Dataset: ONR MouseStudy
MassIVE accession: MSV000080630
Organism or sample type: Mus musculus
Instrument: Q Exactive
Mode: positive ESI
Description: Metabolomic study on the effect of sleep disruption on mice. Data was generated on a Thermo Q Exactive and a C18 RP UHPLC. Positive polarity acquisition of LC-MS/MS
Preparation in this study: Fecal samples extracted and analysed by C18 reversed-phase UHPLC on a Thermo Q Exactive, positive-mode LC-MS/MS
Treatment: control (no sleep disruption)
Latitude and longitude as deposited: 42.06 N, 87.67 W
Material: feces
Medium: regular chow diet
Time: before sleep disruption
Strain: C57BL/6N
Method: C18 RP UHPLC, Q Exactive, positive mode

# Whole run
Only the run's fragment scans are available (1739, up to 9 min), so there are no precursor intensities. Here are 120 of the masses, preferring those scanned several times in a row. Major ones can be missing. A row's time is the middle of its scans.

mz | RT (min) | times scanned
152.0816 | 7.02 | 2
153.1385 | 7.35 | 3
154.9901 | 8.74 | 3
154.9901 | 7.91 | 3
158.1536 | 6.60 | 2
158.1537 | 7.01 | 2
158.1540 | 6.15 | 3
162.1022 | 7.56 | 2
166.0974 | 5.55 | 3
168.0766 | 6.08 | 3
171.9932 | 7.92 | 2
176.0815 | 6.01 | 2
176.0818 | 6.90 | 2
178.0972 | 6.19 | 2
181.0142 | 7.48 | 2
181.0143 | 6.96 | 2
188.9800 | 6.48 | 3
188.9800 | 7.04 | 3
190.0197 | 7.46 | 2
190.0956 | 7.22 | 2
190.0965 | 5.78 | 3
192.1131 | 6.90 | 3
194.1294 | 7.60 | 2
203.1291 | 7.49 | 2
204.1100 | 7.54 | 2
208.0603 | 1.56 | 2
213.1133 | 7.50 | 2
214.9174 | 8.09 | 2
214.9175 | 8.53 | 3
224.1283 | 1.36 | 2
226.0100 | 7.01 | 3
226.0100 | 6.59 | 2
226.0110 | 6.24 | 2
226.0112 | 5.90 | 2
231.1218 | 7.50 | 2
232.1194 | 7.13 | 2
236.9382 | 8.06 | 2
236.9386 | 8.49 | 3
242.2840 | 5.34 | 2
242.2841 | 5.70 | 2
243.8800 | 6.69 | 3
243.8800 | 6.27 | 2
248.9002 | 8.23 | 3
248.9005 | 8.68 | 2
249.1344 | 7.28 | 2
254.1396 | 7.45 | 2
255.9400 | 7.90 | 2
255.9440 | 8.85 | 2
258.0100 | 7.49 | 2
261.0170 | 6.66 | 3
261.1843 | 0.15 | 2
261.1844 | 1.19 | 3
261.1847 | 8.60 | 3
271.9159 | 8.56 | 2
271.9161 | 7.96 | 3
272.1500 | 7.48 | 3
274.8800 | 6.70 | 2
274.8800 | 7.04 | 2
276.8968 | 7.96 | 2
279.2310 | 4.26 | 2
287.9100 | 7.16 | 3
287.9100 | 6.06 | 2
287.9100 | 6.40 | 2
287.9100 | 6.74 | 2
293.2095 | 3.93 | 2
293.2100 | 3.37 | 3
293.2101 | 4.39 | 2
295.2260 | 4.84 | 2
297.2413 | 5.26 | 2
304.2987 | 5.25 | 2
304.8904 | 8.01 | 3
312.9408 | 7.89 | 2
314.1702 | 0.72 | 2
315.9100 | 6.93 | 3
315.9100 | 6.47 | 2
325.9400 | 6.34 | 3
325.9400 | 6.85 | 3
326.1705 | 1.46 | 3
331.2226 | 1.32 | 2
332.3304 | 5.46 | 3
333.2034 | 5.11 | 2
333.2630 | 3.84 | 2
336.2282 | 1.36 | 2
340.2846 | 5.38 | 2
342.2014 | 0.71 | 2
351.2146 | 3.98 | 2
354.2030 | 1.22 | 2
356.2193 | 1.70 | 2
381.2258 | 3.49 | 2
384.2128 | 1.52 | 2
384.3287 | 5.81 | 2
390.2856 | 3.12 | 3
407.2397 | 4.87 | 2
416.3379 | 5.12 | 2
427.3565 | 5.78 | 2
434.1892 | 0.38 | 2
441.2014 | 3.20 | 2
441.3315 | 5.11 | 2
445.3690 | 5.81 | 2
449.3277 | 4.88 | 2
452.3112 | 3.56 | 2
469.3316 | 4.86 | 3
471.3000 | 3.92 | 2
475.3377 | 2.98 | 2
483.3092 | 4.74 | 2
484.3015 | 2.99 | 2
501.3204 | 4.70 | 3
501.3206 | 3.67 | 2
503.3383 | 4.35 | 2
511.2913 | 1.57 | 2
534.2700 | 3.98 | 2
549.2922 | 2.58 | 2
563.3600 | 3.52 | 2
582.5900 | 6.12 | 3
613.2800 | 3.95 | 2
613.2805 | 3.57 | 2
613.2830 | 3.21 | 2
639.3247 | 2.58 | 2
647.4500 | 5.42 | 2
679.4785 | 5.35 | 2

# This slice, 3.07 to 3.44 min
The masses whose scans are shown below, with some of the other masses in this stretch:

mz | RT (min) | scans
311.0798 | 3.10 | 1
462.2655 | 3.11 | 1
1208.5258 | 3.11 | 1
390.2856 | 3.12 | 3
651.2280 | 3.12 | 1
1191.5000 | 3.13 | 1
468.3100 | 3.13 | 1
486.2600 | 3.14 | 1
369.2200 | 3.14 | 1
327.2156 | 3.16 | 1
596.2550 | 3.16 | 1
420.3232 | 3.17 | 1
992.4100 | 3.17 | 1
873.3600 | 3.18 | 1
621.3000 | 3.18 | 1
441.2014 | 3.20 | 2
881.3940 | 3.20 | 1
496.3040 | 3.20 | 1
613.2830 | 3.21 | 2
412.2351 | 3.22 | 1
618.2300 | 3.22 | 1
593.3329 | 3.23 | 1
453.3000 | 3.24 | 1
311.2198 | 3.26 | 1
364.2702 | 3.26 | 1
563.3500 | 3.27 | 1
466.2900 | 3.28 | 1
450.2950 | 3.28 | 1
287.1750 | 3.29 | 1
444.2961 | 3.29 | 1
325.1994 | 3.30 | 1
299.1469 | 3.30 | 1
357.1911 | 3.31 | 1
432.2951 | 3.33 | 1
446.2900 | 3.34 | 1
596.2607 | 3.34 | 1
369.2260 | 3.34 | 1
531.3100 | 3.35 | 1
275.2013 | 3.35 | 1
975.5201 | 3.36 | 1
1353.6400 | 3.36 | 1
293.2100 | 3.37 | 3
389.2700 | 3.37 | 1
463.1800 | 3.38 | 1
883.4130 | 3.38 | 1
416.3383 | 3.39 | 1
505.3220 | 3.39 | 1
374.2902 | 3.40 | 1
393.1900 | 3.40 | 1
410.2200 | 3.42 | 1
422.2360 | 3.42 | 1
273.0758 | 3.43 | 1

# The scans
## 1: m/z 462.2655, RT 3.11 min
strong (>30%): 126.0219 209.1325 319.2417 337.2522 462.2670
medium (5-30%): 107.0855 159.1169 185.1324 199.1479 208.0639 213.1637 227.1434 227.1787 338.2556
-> Ion formula probably C26H40NO4S+. (p = 0.64).
Assigned peaks:
  107.0855: C8H11+
  126.0219: C2H8NO3S+
  159.1169: C12H15+
  185.1324: C14H17+
  199.1479: C15H19+
  208.0639: C7H14NO4S+
  209.1325: C16H17+
  213.1637: C16H21+
  227.1434: C16H19O+
  227.1787: C17H23+
  319.2417: C24H31+
  337.2522: C24H33O+
  462.2670: precursor

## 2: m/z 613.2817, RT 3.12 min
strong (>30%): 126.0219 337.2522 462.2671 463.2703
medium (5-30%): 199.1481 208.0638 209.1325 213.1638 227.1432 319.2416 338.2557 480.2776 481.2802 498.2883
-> [M+NH4]+ of C26H45NO10S2; a weak lead is 3-Sulfocholyltaurine, CC(CCC(=O)NCCS(=O)(=O)O)C1CCC2C3C(O)CC4CC(OS(=O)(=O)O)CCC4(C)C3CC(O)C12C or something close to it. (p = 0.52).
Assigned peaks:
  126.0219: C2H8NO3S+
  199.1481: C15H19+
  208.0638: C7H14NO4S+
  213.1638: C16H21+
  227.1432: C16H19O+
  462.2671: C22H40NO9+
  480.2776: C22H42NO10+
  498.2883: C23H48NO6S2+
Candidates for C26H45NO10S2 [M+NH4]+, with the chance of each:
  3-Sulfocholyltaurine, CC(CCC(=O)NCCS(=O)(=O)O)C1CCC2C3C(O)CC4CC(OS(=O)(=O)O)CCC4(C)C3CC(O)C12C (28%)
  CC(CCC(=O)NCCS(=O)(=O)O)C1CCC2C3C(OS(=O)(=O)O)CC4CC(O)CCC4(C)C3CC(O)C12C (14%)
  CC(CCC(=O)NCCS(=O)(=O)O)C1CCC2C3C(O)CC4CC(O)CCC4(C)C3CC(OS(=O)(=O)O)C12C (in silico) (3%)
  something else (55%)

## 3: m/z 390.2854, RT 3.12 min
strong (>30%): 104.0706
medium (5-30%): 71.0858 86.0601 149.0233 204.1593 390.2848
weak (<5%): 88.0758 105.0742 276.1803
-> Candidate ion formulas, none certain: C20H40NO6+ 0.90. The first would be C20H39NO6 as [M+H]+. If C20H40NO6+: peaks explained: 276.1803 C13H26NO5+, 204.1593 C10H22NO3+, 149.0233 C8H5O3+, 104.0706 C4H10NO2+, 88.0758 C4H10NO+, 86.0601 C4H8NO+, 71.0858 C5H11+. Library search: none.

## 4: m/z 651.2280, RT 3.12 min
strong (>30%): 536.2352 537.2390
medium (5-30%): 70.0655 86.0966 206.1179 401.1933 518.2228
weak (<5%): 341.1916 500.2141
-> By mass alone: 86.0966 C5H12N+, 70.0655 C4H8N+. No confident formula. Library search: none.

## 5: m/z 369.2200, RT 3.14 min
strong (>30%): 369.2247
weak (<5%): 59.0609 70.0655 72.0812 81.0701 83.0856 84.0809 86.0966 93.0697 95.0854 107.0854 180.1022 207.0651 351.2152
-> By mass alone: 107.0854 C8H11+, 95.0854 C7H11+, 93.0697 C7H9+, 86.0966 C5H12N+, 84.0809 C5H10N+, 83.0856 C6H11+, 81.0701 C6H9+, 72.0812 C4H10N+, 70.0655 C4H8N+, 59.0609 C2H7N2+. Possible markers: 86.0966 (leucine or isoleucine immonium), 84.0809 (lysine or pipecolate immonium), 70.0655 (proline immonium). No confident formula. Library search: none.

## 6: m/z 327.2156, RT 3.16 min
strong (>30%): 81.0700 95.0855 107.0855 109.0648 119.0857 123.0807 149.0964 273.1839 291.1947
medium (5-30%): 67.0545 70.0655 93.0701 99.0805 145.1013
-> Mass differences fit 2 H2O to 291.1947, 3 H2O to 273.1839. By mass alone: 145.1013 C11H13+, 119.0857 C9H11+, 107.0855 C8H11+, 95.0855 C7H11+, 93.0701 C7H9+, 81.0700 C6H9+, 70.0655 C4H8N+, 67.0545 C5H7+. Possible markers: 70.0655 (proline immonium). No confident formula. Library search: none.

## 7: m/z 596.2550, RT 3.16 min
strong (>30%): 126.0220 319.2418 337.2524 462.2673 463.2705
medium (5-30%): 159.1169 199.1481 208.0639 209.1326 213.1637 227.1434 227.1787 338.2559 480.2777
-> Comes out with scan 2, and together they fit one molecule, C26H45NO10S2, as [M+NH4]+ there and [M+H]+ here. [M+H]+ of C26H45NO10S2; a weak lead is 3-Sulfocholyltaurine, CC(CCC(=O)NCCS(=O)(=O)O)C1CCC2C3C(O)CC4CC(OS(=O)(=O)O)CCC4(C)C3CC(O)C12C or something close to it. (p = 0.52).
Assigned peaks:
  126.0220: C2H8NO3S+
  159.1169: C12H15+
  199.1481: C15H19+
  208.0639: C7H14NO4S+
  209.1326: C16H17+
  213.1637: C16H21+
  227.1434: C16H19O+
  227.1787: C17H23+
  319.2418: C24H31+
  337.2524: C24H33O+
Candidates for C26H45NO10S2 [M+H]+, with the chance of each:
  3-Sulfocholyltaurine, CC(CCC(=O)NCCS(=O)(=O)O)C1CCC2C3C(O)CC4CC(OS(=O)(=O)O)CCC4(C)C3CC(O)C12C (40%)
  CC(CCC(=O)NCCS(=O)(=O)O)C1CCC2C3C(OS(=O)(=O)O)CC4CC(O)CCC4(C)C3CC(O)C12C (13%)
  CC(CCC(=O)NCCS(=O)(=O)O)C1CCC2C3C(OS(=O)(=O)O)C(O)C4CC(O)CCC4(C)C3CCC12C (6%)
  something else (41%)

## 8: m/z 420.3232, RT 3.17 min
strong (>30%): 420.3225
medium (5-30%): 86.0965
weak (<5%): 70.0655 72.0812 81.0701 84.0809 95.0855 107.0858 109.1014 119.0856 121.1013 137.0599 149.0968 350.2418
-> By mass alone: 149.0968 C10H13O+, 121.1013 C9H13+, 119.0856 C9H11+, 109.1014 C8H13+, 107.0858 C8H11+, 95.0855 C7H11+, 86.0965 C5H12N+, 84.0809 C5H10N+, 81.0701 C6H9+, 72.0812 C4H10N+, 70.0655 C4H8N+. Possible markers: 86.0965 (leucine or isoleucine immonium), 84.0809 (lysine or pipecolate immonium), 70.0655 (proline immonium). No confident formula. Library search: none.

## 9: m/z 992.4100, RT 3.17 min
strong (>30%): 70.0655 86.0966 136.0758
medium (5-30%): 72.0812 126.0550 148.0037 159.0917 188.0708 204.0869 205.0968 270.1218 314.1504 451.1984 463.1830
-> Likely Legumenin, CC(C)C1NC(=O)C2NC(=O)C(Cc3ccc(O)cc3)NC(=O)C3CCCN3C(=O)C3CC(Oc4ccc(cc4)CC(NC1=O)C(=O)NC(C(C)O)C(=O)NC(C(=O)O)Cc1cn2c2ccccc12)C(=O)N3 or a close isomer (C50H57N9O13, [M+H]+). (p = 0.88).
Assigned peaks:
  70.0655: C4H8N+
  72.0812: C4H10N+
  86.0966: C5H12N+
  126.0550: C6H8NO2+
  136.0758: C8H10NO+
  159.0917: C10H11N2+
  188.0708: C11H10NO2+
  205.0968: C11H13N2O2+
  314.1504: C17H20N3O3+
Candidates for C50H57N9O13 [M+H]+, with the chance of each:
  Legumenin, CC(C)C1NC(=O)C2NC(=O)C(Cc3ccc(O)cc3)NC(=O)C3CCCN3C(=O)C3CC(Oc4ccc(cc4)CC(NC1=O)C(=O)NC(C(C)O)C(=O)NC(C(=O)O)Cc1cn2c2ccccc12)C(=O)N3 (37%)
  something else (63%)

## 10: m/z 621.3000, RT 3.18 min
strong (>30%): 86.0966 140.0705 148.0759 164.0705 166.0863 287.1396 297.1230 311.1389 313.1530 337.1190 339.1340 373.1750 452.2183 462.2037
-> By mass alone: 86.0966 C5H12N+. Possible markers: 86.0966 (leucine or isoleucine immonium). No confident formula. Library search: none.

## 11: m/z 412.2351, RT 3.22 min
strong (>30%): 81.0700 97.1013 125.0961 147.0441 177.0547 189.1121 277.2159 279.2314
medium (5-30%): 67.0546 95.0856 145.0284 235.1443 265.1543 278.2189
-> Ion formula probably C18H38NO7S+. A better scan would help confirm this. (p = 0.69).
Assigned peaks:
  67.0546: C5H7+
  81.0700: C6H9+
  95.0856: C7H11+
  97.1013: C7H13+
  125.0961: C8H13O+
  145.0284: C9H5O2+
  147.0441: C9H7O2+
  177.0547: C10H9O3+
  189.1121: C9H17O4+

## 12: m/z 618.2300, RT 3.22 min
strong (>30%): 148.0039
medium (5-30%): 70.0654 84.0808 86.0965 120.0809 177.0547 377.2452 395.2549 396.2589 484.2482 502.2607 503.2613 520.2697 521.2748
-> By mass alone: 120.0809 C8H10N+, 86.0965 C5H12N+, 84.0808 C5H10N+, 70.0654 C4H8N+. No confident formula. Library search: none.

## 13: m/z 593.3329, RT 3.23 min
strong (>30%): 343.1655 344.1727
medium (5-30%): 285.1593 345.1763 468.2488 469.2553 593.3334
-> Likely formula C33H44N4O6 ([M+H]+, ion C33H45N4O6+). (p = 0.74).
Assigned peaks:
  285.1593: C17H21N2O2+
  343.1655: C19H23N2O4+
  344.1727: C19H24N2O4+•
  468.2488: C26H34N3O5+
  469.2553: C28H37O6+
  593.3334: precursor
Candidates for C33H44N4O6 [M+H]+, with the chance of each:
  CCC1=C(C)C(Cc2[nH]c(C=C3N=C(CC4NC(=O)C(C)C4CC)C(C)=C3CCC(=O)O)c(CCC(=O)O)c2C)NC1=O (in silico) (16%)
  something else (84%)

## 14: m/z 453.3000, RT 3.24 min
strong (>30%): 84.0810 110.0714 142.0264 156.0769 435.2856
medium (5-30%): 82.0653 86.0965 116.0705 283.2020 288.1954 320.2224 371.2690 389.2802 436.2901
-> By mass alone: 116.0705 C5H10NO2+, 86.0965 C5H12N+, 84.0810 C5H10N+, 82.0653 C5H8N+. Possible markers: 84.0810 (lysine or pipecolate immonium). No confident formula. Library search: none.

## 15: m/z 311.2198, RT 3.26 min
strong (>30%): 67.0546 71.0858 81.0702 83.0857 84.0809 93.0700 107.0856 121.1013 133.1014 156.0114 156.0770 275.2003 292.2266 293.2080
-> Mass differences fit H2O to 293.2080, 2 H2O to 275.2003. By mass alone: 133.1014 C10H13+, 121.1013 C9H13+, 107.0856 C8H11+, 93.0700 C7H9+, 84.0809 C5H10N+, 83.0857 C6H11+, 81.0702 C6H9+, 71.0858 C5H11+, 67.0546 C5H7+. Possible markers: 84.0809 (lysine or pipecolate immonium). No confident formula. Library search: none.

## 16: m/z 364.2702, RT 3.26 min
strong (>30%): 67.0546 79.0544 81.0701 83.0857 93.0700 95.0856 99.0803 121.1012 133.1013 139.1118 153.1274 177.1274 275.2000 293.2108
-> Ion formula probably C18H38NO6+. (p = 0.58).
Assigned peaks:
  67.0546: C5H7+
  79.0544: C6H7+
  81.0701: C6H9+
  83.0857: C6H11+
  93.0700: C7H9+
  95.0856: C7H11+
  99.0803: C6H11O+
  121.1012: C9H13+
  133.1013: C10H13+
  139.1118: C9H15O+
  153.1274: C10H17O+
  177.1274: C12H17O+
  275.2000: C18H27O2+
  293.2108: C18H29O3+

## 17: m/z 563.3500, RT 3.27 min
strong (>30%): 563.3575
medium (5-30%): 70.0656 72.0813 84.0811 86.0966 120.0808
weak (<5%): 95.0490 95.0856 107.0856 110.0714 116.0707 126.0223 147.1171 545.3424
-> Mass differences fit H2O to 545.3424. By mass alone: 147.1171 C11H15+, 120.0808 C8H10N+, 116.0707 C5H10NO2+, 107.0856 C8H11+, 95.0856 C7H11+, 86.0966 C5H12N+, 84.0811 C5H10N+, 72.0813 C4H10N+, 70.0656 C4H8N+. Possible markers: 120.0808 (phenylalanine immonium), 86.0966 (leucine or isoleucine immonium), 84.0811 (lysine or pipecolate immonium). No confident formula. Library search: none.

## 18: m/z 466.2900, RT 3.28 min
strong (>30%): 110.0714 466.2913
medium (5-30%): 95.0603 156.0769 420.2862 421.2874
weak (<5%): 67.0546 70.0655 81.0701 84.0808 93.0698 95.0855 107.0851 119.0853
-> Ion formula probably C24H40N3O6+. (p = 0.64).
Assigned peaks:
  67.0546: C5H7+
  70.0655: C4H8N+
  81.0701: C6H9+
  84.0808: C5H10N+
  93.0698: C7H9+
  95.0603: C5H7N2+
  95.0855: C7H11+
  107.0851: C8H11+
  110.0714: C5H8N3+
  119.0853: C9H11+
  156.0769: C6H10N3O2+
  420.2862: C23H38N3O4+
  466.2913: precursor

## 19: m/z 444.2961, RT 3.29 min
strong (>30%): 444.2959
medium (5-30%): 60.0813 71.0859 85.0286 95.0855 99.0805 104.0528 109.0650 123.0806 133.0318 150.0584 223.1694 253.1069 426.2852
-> Likely formula C23H41NO7 ([M+H]+, ion C23H42NO7+). A better scan would help confirm this. (p = 0.72).
Assigned peaks:
  60.0813: C3H10N+
  71.0859: C5H11+
  85.0286: C4H5O2+
  95.0855: C7H11+
  99.0805: C6H11O+
  109.0650: C7H9O+
  123.0806: C8H11O+
  223.1694: C14H23O2+
  426.2852: C23H40NO6+
  444.2959: precursor

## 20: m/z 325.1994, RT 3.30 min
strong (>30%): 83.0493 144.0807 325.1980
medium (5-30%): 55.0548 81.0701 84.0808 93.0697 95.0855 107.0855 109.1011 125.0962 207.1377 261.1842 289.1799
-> Mass differences fit 2 H2O to 289.1799, CH2O2 + H2O to 261.1842. By mass alone: 144.0807 C10H10N+, 109.1011 C8H13+, 107.0855 C8H11+, 95.0855 C7H11+, 93.0697 C7H9+, 84.0808 C5H10N+, 81.0701 C6H9+, 55.0548 C4H7+. Possible markers: 84.0808 (lysine or pipecolate immonium). No confident formula. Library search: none.

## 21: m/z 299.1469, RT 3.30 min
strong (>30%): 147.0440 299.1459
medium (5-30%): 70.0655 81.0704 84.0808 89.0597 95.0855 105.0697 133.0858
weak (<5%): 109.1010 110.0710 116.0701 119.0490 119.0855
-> By mass alone: 119.0855 C9H11+, 116.0701 C5H10NO2+, 109.1010 C8H13+, 105.0697 C8H9+, 95.0855 C7H11+, 89.0597 C4H9O2+, 84.0808 C5H10N+, 81.0704 C6H9+, 70.0655 C4H8N+. Possible markers: 89.0597 (polyethylene glycol unit), 84.0808 (lysine or pipecolate immonium), 70.0655 (proline immonium). No confident formula. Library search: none.

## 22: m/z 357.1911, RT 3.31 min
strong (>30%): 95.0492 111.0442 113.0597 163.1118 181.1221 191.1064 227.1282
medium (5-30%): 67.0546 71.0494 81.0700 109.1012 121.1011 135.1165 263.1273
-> By mass alone: 135.1165 C10H15+, 121.1011 C9H13+, 109.1012 C8H13+, 81.0700 C6H9+, 67.0546 C5H7+. Candidate ion formulas, none certain: C19H25N4O3+ 0.16. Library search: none.

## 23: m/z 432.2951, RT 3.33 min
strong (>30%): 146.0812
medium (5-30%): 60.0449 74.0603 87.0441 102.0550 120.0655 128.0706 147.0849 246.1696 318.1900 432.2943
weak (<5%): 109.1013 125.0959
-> Candidate ion formulas, none certain: C22H42NO7+ 0.53. If C22H42NO7+: peaks explained: 318.1900 C15H28NO6+, 246.1696 C12H24NO4+, 146.0812 C6H12NO3+, 128.0706 C6H10NO2+, 125.0959 C8H13O+, 120.0655 C4H10NO3+, 109.1013 C8H13+, 102.0550 C4H8NO2+, 87.0441 C4H7O2+, 74.0603 C3H8NO+, 60.0449 C2H6NO+. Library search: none.

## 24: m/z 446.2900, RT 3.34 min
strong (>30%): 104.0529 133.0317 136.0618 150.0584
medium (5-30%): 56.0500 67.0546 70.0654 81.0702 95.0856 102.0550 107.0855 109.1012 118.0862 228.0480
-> Ion formula probably C23H44NO5S+. A better scan would help confirm this. (p = 0.75).
Assigned peaks:
  56.0500: C3H6N+
  67.0546: C5H7+
  70.0654: C4H8N+
  81.0702: C6H9+
  95.0856: C7H11+
  102.0550: C4H8NO2+
  104.0529: C4H10NS+
  107.0855: C8H11+
  109.1012: C8H13+
  118.0862: C5H12NO2+
  133.0317: C5H9O2S+
  150.0584: C5H12NO2S+

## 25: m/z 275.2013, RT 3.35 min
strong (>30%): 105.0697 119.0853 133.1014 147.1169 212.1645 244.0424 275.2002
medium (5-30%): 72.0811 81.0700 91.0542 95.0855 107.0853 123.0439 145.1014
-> By mass alone: 147.1169 C11H15+, 145.1014 C11H13+, 133.1014 C10H13+, 119.0853 C9H11+, 107.0853 C8H11+, 105.0697 C8H9+, 95.0855 C7H11+, 91.0542 C7H7+, 81.0700 C6H9+, 72.0811 C4H10N+. Possible markers: 91.0542 (benzyl or tropylium). No confident formula. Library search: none.

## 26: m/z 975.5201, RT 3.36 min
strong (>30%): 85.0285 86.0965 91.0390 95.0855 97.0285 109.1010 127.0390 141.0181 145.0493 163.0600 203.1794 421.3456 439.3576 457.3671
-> By mass alone: 109.1010 C8H13+, 95.0855 C7H11+, 91.0390 C3H7O3+, 86.0965 C5H12N+, 85.0285 C4H5O2+. Possible markers: 86.0965 (leucine or isoleucine immonium). No confident formula. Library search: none.

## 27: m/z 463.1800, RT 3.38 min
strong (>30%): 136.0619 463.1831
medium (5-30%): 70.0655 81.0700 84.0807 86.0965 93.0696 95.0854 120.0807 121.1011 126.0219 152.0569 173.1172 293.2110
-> By mass alone: 121.1011 C9H13+, 120.0807 C8H10N+, 95.0854 C7H11+, 93.0696 C7H9+, 86.0965 C5H12N+, 84.0807 C5H10N+, 81.0700 C6H9+, 70.0655 C4H8N+. Possible markers: 120.0807 (phenylalanine immonium), 86.0965 (leucine or isoleucine immonium), 84.0807 (lysine or pipecolate immonium). No confident formula. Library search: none.

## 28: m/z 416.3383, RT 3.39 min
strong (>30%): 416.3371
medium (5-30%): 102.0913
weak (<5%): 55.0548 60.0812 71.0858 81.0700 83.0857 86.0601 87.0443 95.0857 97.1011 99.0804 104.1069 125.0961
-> Ion formula probably C23H46NO5+. (p = 0.85).
Assigned peaks:
  55.0548: C4H7+
  60.0812: C3H10N+
  71.0858: C5H11+
  81.0700: C6H9+
  83.0857: C6H11+
  86.0601: C4H8NO+
  87.0443: C4H7O2+
  95.0857: C7H11+
  97.1011: C7H13+
  99.0804: C6H11O+
  102.0913: C5H12NO+
  104.1069: C5H14NO+
  125.0961: C8H13O+
  416.3371: precursor

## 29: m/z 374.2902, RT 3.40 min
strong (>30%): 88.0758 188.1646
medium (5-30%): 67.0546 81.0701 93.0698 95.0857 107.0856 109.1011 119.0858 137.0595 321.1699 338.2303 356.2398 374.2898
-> Ion formula probably C20H40NO5+. A better scan would help confirm this. (p = 0.75).
Assigned peaks:
  67.0546: C5H7+
  81.0701: C6H9+
  88.0758: C4H10NO+
  93.0698: C7H9+
  95.0857: C7H11+
  107.0856: C8H11+
  109.1011: C8H13+
  119.0858: C9H11+
  137.0595: C8H9O2+
  188.1646: C10H22NO2+
  374.2898: precursor

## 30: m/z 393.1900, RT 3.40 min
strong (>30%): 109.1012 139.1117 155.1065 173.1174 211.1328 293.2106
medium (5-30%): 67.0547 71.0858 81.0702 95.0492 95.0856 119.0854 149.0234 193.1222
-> Candidate ion formulas, none certain: C21H29O7+ 0.60. The first would be C21H28O7 as [M+H]+. If C21H29O7+: assigned ions: 293.2106 C18H29O3+, 211.1328 C12H19O3+, 193.1222 C12H17O2+, 173.1174 C9H17O3+, 155.1065 C9H15O2+, 149.0234 C8H5O3+, 139.1117 C9H15O+, 119.0854 C9H11+, 109.1012 C8H13+, 95.0856 C7H11+, 95.0492 C6H7O+, 81.0702 C6H9+, 71.0858 C5H11+, 67.0547 C5H7+. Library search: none.

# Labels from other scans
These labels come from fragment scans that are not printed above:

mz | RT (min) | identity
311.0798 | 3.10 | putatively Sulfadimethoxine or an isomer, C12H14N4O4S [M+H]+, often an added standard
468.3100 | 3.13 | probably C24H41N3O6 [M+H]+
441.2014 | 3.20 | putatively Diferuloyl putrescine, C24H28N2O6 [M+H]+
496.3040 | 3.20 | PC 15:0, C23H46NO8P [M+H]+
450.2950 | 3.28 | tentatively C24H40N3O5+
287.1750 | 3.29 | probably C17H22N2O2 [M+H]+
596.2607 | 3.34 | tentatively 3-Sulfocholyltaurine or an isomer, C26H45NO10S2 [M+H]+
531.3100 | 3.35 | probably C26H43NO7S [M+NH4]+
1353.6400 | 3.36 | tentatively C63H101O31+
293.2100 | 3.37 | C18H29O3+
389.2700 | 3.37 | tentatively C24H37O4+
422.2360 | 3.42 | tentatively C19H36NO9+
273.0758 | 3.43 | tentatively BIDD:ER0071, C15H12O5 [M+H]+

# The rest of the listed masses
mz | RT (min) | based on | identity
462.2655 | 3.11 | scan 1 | tentatively C26H40NO4S+
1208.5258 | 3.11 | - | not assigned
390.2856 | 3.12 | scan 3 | not assigned
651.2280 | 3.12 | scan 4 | not assigned
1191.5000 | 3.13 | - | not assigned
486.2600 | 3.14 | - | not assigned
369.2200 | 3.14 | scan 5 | not assigned
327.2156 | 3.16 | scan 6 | not assigned
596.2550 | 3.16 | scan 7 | tentatively 3-Sulfocholyltaurine or an isomer, C26H45NO10S2 [M+H]+
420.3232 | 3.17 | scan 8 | not assigned
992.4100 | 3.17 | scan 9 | likely Legumenin or an isomer, C50H57N9O13 [M+H]+
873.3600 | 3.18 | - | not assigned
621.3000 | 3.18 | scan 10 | not assigned
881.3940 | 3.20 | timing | probably [2M+H]+ of the molecule that gives 441.2014 (putatively Diferuloyl putrescine)
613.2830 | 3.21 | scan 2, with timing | probably [M+NH4]+ of the molecule that gives 596.2550 (tentatively 3-Sulfocholyltaurine or an isomer)
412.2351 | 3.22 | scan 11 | tentatively C18H38NO7S+
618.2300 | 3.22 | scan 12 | not assigned
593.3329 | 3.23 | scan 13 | probably C33H44N4O6 [M+H]+
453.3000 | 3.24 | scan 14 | not assigned
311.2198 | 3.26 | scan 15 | not assigned
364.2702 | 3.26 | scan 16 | tentatively C18H38NO6+
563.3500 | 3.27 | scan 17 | not assigned
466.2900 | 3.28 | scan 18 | tentatively C24H40N3O6+
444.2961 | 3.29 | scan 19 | probably C23H41NO7 [M+H]+
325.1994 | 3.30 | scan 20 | not assigned
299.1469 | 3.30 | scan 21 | not assigned
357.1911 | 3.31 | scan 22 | not assigned
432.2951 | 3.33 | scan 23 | not assigned
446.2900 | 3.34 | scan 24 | tentatively C23H44NO5S+
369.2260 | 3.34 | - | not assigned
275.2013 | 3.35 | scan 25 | not assigned
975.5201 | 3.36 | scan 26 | not assigned
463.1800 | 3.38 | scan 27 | not assigned
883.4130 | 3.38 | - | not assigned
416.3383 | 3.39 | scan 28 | tentatively C23H46NO5+
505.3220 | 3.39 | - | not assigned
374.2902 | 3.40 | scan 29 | tentatively C20H40NO5+
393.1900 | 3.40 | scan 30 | not assigned
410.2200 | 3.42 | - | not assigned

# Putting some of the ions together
- At 3.16 min, 2 masses probably come from one molecule, tentatively 3-Sulfocholyltaurine or an isomer (C26H45NO10S2): 596.2550 [M+H]+ and 613.2830 [M+NH4]+.
- At 3.20 min, 2 masses probably come from one molecule, putatively Diferuloyl putrescine (C24H28N2O6): 441.2014 [M+H]+ and 881.3940 [2M+H]+.